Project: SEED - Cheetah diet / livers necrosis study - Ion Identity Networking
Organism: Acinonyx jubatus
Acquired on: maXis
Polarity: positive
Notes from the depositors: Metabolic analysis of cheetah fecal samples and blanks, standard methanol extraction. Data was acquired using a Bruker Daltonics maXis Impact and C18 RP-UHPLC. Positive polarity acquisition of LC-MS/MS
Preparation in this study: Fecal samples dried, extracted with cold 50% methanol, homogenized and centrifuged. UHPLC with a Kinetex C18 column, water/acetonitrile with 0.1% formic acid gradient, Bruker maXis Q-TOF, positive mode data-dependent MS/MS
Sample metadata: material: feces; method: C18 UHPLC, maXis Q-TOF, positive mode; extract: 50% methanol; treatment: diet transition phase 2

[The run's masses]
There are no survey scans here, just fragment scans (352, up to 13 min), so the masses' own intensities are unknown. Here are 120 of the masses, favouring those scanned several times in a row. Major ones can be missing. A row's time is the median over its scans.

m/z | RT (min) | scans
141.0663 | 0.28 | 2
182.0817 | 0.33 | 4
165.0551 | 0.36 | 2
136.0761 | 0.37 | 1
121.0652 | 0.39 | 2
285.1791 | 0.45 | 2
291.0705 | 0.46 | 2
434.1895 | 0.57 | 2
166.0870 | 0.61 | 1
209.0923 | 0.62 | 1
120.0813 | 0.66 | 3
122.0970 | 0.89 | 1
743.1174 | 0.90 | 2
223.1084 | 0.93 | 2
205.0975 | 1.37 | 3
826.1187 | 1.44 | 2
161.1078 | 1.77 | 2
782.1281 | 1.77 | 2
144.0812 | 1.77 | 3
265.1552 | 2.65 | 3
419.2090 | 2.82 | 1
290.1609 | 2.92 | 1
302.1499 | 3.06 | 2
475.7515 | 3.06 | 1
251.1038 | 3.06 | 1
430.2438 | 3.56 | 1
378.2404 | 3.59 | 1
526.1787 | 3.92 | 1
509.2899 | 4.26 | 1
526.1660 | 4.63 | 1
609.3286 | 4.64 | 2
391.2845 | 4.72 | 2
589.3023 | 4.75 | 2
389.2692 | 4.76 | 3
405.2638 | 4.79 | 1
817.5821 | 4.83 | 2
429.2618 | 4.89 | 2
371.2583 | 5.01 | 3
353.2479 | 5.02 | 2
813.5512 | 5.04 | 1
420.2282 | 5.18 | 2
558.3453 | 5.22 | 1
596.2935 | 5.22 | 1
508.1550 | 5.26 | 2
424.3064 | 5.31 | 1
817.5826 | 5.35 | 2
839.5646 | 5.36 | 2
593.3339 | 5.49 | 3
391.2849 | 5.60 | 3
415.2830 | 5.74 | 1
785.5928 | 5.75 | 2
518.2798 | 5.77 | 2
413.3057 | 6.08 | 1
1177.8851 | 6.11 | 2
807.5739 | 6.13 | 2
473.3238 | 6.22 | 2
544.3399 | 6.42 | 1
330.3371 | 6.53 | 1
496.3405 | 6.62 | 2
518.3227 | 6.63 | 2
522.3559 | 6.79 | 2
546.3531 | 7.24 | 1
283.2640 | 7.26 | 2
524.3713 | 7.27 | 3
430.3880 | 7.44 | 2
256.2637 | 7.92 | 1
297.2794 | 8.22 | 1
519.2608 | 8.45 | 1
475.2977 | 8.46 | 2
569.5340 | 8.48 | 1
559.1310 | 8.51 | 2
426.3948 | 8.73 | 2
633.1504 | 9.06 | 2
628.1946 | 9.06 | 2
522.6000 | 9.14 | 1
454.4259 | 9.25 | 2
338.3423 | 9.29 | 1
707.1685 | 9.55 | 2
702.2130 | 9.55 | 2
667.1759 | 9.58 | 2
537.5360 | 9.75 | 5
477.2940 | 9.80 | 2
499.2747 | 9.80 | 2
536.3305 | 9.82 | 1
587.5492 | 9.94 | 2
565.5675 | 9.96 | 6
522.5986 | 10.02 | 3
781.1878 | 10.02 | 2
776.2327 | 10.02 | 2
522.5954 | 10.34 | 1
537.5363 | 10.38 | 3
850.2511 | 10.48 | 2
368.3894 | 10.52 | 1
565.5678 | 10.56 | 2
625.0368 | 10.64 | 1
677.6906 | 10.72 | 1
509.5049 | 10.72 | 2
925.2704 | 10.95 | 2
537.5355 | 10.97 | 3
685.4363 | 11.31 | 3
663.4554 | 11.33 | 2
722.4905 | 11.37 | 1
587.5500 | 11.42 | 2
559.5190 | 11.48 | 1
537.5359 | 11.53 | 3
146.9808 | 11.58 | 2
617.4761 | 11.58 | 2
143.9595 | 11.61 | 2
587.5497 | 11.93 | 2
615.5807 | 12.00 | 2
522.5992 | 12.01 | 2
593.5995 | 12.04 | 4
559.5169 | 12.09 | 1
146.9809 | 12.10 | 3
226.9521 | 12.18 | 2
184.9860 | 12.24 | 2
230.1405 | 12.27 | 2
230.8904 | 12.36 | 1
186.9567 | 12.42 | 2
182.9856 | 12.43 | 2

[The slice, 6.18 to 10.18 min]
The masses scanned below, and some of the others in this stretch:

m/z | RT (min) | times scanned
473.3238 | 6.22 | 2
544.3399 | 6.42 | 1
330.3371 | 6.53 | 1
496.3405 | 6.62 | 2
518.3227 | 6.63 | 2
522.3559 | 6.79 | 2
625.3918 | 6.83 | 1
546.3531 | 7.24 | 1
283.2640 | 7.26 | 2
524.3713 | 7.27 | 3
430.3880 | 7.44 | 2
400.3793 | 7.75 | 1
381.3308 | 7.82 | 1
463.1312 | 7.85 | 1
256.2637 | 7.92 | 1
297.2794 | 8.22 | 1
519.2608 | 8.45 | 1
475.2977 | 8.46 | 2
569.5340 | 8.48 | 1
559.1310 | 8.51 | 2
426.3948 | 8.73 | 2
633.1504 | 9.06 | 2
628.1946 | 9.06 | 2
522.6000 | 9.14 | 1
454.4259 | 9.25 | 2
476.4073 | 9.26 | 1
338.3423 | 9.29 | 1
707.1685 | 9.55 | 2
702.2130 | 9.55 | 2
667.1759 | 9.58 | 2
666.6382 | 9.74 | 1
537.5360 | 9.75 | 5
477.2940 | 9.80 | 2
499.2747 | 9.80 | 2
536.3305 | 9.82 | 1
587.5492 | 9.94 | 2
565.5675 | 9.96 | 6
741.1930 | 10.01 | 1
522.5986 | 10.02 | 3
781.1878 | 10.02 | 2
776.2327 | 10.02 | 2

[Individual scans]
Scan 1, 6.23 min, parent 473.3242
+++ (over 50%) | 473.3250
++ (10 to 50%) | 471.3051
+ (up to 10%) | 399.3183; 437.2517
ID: Ion formula C27H46NaO5+; adduct and structure open. This scan alone may not settle the call.

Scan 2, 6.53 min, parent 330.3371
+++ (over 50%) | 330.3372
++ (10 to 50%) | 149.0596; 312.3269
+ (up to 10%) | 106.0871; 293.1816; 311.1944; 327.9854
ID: Ion formula C20H44NO2+; adduct and structure open.

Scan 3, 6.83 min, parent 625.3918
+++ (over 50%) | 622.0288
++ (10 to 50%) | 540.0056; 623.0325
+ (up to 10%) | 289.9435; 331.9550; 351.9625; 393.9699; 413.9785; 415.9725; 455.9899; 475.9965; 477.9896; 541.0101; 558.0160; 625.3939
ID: Best ion formula, uncertain: C34H57O10+. The call may need more than this one scan. Much of the strong signal is not assigned to this ion.

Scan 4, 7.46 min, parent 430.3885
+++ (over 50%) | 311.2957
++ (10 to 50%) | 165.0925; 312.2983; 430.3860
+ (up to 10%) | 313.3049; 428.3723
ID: Ion formula C25H52NO4+; adduct and structure open. This scan alone may not settle the call.
Peak assignments:
165.0925: C10H13O2+
311.2957: C20H39O2+
430.3860: precursor

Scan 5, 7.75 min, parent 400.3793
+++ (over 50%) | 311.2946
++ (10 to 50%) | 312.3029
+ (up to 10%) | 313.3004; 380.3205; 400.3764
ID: [M]+ of C24H50NO3; a weak lead is 2-hydroxyethyl-dimethyl-(2-octadecanoyloxyethyl)azanium, CCCCCCCCCCCCCCCCCC(=O)OCC[N+](C)(C)CCO or something close to it.
Peak assignments:
311.2946: C20H39O2+
400.3764: precursor

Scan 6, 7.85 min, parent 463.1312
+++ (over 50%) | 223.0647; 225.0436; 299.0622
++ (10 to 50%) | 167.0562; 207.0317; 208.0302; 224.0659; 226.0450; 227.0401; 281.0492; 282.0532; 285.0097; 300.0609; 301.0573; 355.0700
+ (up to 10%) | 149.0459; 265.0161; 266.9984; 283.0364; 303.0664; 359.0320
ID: No confident formula. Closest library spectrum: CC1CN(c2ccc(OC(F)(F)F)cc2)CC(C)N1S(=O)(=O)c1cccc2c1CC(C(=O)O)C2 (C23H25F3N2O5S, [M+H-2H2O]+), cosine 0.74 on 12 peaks; too weak to name it.

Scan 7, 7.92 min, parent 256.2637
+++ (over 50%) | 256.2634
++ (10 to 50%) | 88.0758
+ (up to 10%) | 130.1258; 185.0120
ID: Ion C16H34NO+, likely [M+H]+ of C16H33NO; structure open.
Possible structures for C16H33NO [M+H]+ (probability):
Palmitamide, CCCCCCCCCCCCCCCC(N)=O 27%
5-methyl-N-(7-methyloctyl)hexanamide, CC(C)CCCCCCNC(=O)CCCC(C)C 4%
something else 69%
Peak assignments:
88.0758: C4H10NO+
256.2634: precursor

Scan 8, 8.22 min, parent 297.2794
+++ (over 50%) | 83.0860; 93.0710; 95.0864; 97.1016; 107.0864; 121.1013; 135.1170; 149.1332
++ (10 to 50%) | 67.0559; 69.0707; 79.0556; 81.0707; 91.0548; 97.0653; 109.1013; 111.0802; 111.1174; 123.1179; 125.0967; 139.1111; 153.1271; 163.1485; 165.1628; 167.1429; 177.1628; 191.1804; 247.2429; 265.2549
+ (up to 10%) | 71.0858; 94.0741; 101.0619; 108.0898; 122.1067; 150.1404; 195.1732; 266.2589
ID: Ion C19H37O2+, likely [M+H]+ of C19H36O2; structure open. Class: Fatty Acyls.
Peak assignments:
69.0707: C5H9+
71.0858: C5H11+
79.0556: C6H7+
81.0707: C6H9+
83.0860: C6H11+
91.0548: C7H7+
93.0710: C7H9+
95.0864: C7H11+
97.0653: C6H9O+
97.1016: C7H13+
107.0864: C8H11+
109.1013: C8H13+
111.0802: C7H11O+
111.1174: C8H15+
121.1013: C9H13+
123.1179: C9H15+
125.0967: C8H13O+
135.1170: C10H15+
149.1332: C11H17+
153.1271: C10H17O+
163.1485: C12H19+
167.1429: C11H19O+
247.2429: C18H31+
265.2549: C18H33O+

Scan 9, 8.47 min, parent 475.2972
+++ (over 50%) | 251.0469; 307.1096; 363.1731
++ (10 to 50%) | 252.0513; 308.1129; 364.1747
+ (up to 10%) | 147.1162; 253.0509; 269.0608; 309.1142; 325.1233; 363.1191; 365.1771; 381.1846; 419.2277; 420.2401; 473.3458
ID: Ion C28H44O4P+, likely [M+H]+ of C28H43O4P; structure open. Class: Organic phosphoric acids and derivatives.
Peak assignments:
251.0469: C12H12O4P+
307.1096: C16H20O4P+
363.1731: C20H28O4P+

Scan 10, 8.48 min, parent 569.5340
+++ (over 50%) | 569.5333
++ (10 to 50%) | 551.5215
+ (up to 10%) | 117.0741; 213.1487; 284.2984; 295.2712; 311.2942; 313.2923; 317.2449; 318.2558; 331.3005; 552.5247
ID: Reads as inorganic or metal-containing ion. This scan alone may not settle the call.

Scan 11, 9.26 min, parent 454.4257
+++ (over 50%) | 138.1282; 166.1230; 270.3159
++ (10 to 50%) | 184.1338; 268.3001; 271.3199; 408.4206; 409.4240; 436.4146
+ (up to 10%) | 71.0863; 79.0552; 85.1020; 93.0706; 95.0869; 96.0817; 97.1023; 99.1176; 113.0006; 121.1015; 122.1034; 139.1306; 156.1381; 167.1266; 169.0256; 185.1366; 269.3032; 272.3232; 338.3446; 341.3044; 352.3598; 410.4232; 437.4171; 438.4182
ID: [M+H]+ of C28H55NO3; a weak lead is 10-(octadecylamino)-10-oxodecanoic acid, CCCCCCCCCCCCCCCCCCNC(=O)CCCCCCCCC(=O)O or something close to it. Class: Fatty Acyls.
Peak assignments:
85.1020: C6H13+
93.0706: C7H9+
121.1015: C9H13+
138.1282: C9H16N+
166.1230: C10H16NO+
184.1338: C10H18NO2+
268.3001: C18H38N+
270.3159: C18H40N+
408.4206: C27H54NO+
436.4146: C28H54NO2+

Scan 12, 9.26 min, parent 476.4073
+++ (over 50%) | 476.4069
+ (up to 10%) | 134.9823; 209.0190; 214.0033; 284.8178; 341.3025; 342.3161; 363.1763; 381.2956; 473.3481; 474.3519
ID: Comes out with scan 11, and together they fit one molecule, C28H55NO3, as [M+H]+ there and [M+Na]+ here. That would make the ion C28H55NNaO3+.

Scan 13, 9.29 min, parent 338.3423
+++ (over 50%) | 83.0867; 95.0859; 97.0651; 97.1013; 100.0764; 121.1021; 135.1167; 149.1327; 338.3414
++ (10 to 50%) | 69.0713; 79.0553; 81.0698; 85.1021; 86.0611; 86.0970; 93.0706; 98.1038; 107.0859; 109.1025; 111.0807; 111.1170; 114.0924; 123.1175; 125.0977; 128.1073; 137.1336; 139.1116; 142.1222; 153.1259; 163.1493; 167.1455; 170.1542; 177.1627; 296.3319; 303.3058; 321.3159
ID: Ion C22H44NO+, likely [M+H]+ of C22H43NO; structure open. Class: Fatty Acyls.
Peak assignments:
79.0553: C6H7+
81.0698: C6H9+
83.0867: C6H11+
85.1021: C6H13+
86.0611: C4H8NO+
86.0970: C5H12N+
93.0706: C7H9+
95.0859: C7H11+
97.0651: C6H9O+
97.1013: C7H13+
100.0764: C5H10NO+
107.0859: C8H11+
109.1025: C8H13+
111.0807: C7H11O+
111.1170: C8H15+
114.0924: C6H12NO+
121.1021: C9H13+
123.1175: C9H15+
125.0977: C8H13O+
128.1073: C7H14NO+
135.1167: C10H15+
137.1336: C10H17+
139.1116: C9H15O+
149.1327: C11H17+
163.1493: C12H19+
170.1542: C10H20NO+
296.3319: C20H42N+
303.3058: C22H39+
321.3159: C22H41O+
338.3414: precursor

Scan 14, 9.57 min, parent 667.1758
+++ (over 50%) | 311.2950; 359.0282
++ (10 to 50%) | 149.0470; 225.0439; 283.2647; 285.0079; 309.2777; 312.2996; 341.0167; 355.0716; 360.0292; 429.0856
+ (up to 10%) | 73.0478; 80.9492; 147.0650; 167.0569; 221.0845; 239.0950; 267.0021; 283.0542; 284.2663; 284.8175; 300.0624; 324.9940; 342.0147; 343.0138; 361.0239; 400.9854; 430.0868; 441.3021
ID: Reads as siloxane background ion.

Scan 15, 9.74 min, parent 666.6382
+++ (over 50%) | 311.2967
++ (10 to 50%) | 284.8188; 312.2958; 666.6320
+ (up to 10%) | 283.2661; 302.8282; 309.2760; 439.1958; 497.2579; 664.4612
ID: Reads as siloxane background ion. This scan alone may not settle the call.

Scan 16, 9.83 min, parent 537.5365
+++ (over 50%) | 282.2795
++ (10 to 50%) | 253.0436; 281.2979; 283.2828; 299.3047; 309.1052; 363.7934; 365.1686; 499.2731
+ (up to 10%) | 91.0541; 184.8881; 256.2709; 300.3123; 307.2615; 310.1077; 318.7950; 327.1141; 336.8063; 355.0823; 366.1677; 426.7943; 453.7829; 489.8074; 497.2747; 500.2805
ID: Likely N-[2-(hexadecanoylamino)ethyl]hexadecanamide, CCCCCCCCCCCCCCCC(=O)NCCNC(=O)CCCCCCCCCCCCCCC or a close isomer (C34H68N2O2, [M+H]+). Much of the strong signal is not assigned to this ion.

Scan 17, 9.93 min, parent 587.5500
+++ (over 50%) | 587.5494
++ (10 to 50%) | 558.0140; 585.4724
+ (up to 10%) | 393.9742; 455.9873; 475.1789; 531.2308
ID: Ion formula C36H72N2NaO2+; adduct and structure open. Another ion of the same compound would help confirm this.

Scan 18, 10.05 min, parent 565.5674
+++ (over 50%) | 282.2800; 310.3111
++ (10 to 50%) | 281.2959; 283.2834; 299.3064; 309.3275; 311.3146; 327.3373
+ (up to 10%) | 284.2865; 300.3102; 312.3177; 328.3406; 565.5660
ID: Likely N-[2-(hexadecanoylamino)ethyl]octadecanamide, CCCCCCCCCCCCCCCCCC(=O)NCCNC(=O)CCCCCCCCCCCCCCC or a close isomer (C36H72N2O2, [M+H]+). Class: Fatty Acyls.
Peak assignments:
281.2959: C18H37N2+
282.2800: C18H36NO+
299.3064: C18H39N2O+
309.3275: C20H41N2+
310.3111: C20H40NO+
327.3373: C20H43N2O+
565.5660: precursor

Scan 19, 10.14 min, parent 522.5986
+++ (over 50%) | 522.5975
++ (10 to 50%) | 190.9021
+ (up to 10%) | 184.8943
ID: Best ion formula, uncertain: C36H76N+. This scan alone may not settle the call.

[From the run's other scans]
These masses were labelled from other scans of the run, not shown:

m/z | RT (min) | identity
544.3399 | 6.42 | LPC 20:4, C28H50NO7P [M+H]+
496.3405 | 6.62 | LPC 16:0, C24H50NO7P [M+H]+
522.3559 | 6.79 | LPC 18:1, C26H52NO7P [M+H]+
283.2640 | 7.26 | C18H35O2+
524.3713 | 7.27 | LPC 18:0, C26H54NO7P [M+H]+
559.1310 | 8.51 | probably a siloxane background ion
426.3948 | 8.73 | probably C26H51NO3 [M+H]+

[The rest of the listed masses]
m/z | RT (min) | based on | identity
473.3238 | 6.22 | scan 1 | probably C27H46NaO5+
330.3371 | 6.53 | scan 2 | probably C20H44NO2+
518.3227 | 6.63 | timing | probably [M+Na]+ of the molecule that gives 496.3405 (LPC 16:0)
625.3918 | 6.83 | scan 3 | tentatively C34H57O10+ (the spectrum may be mixed)
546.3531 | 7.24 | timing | probably [M+Na]+ of the molecule that gives 524.3713 (LPC 18:0)
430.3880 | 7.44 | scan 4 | probably C25H52NO4+
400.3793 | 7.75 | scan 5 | tentatively 2-hydroxyethyl-dimethyl-(2-octadecanoyloxyethyl)azanium or an isomer, C24H50NO3 [M]+, usually a lab contaminant
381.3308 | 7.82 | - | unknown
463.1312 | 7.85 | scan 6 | unknown
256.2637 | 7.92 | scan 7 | probably C16H33NO [M+H]+
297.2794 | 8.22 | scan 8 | probably C19H36O2 [M+H]+
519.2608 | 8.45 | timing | probably [M+2Na-H]+ of the molecule that gives 475.2977 (C28H43O4P)
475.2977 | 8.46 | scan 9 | probably C28H43O4P [M+H]+
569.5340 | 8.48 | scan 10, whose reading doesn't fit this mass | unknown
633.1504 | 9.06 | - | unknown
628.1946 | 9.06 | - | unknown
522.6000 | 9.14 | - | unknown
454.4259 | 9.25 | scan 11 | tentatively 10-(octadecylamino)-10-oxodecanoic acid or an isomer, C28H55NO3 [M+H]+, usually a lab contaminant
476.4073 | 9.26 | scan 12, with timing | probably [M+Na]+ of the molecule that gives 454.4259 (tentatively 10-(octadecylamino)-10-oxodecanoic acid or an isomer), usually a lab contaminant
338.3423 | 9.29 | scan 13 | probably C22H43NO [M+H]+
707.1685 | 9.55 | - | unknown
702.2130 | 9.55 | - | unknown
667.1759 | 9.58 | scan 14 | probably a siloxane background ion
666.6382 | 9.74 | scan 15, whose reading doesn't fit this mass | unknown
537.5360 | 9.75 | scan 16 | likely N-[2-(hexadecanoylamino)ethyl]hexadecanamide or an isomer, C34H68N2O2 [M+H]+ (the spectrum may be mixed), usually a lab contaminant
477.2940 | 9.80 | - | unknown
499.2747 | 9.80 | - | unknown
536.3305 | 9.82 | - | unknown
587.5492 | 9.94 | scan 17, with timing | probably [M+Na]+ of the molecule that gives 565.5675 (likely N-[2-(hexadecanoylamino)ethyl]octadecanamide or an isomer), usually a lab contaminant
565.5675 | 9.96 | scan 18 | likely N-[2-(hexadecanoylamino)ethyl]octadecanamide or an isomer, C36H72N2O2 [M+H]+, usually a lab contaminant
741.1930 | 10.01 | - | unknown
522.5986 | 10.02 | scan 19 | tentatively C36H76N+
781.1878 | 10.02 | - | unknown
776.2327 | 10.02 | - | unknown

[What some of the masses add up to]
- At 6.62 min, 2 masses probably come from one molecule, LPC 16:0 (C24H50NO7P): 496.3405 [M+H]+ and 518.3227 [M+Na]+.
- At 7.27 min, 2 masses probably come from one molecule, LPC 18:0 (C26H54NO7P): 524.3713 [M+H]+ and 546.3531 [M+Na]+.
- At 8.46 min, 2 masses probably come from one molecule, C28H43O4P: 475.2977 [M+H]+ and 519.2608 [M+2Na-H]+.
- At 9.25 min, 2 masses probably come from one molecule, tentatively 10-(octadecylamino)-10-oxodecanoic acid or an isomer (C28H55NO3), usually a lab contaminant: 454.4259 [M+H]+ and 476.4073 [M+Na]+.
- At 9.96 min, 2 masses probably come from one molecule, likely N-[2-(hexadecanoylamino)ethyl]octadecanamide or an isomer (C36H72N2O2), usually a lab contaminant: 565.5675 [M+H]+ and 587.5492 [M+Na]+.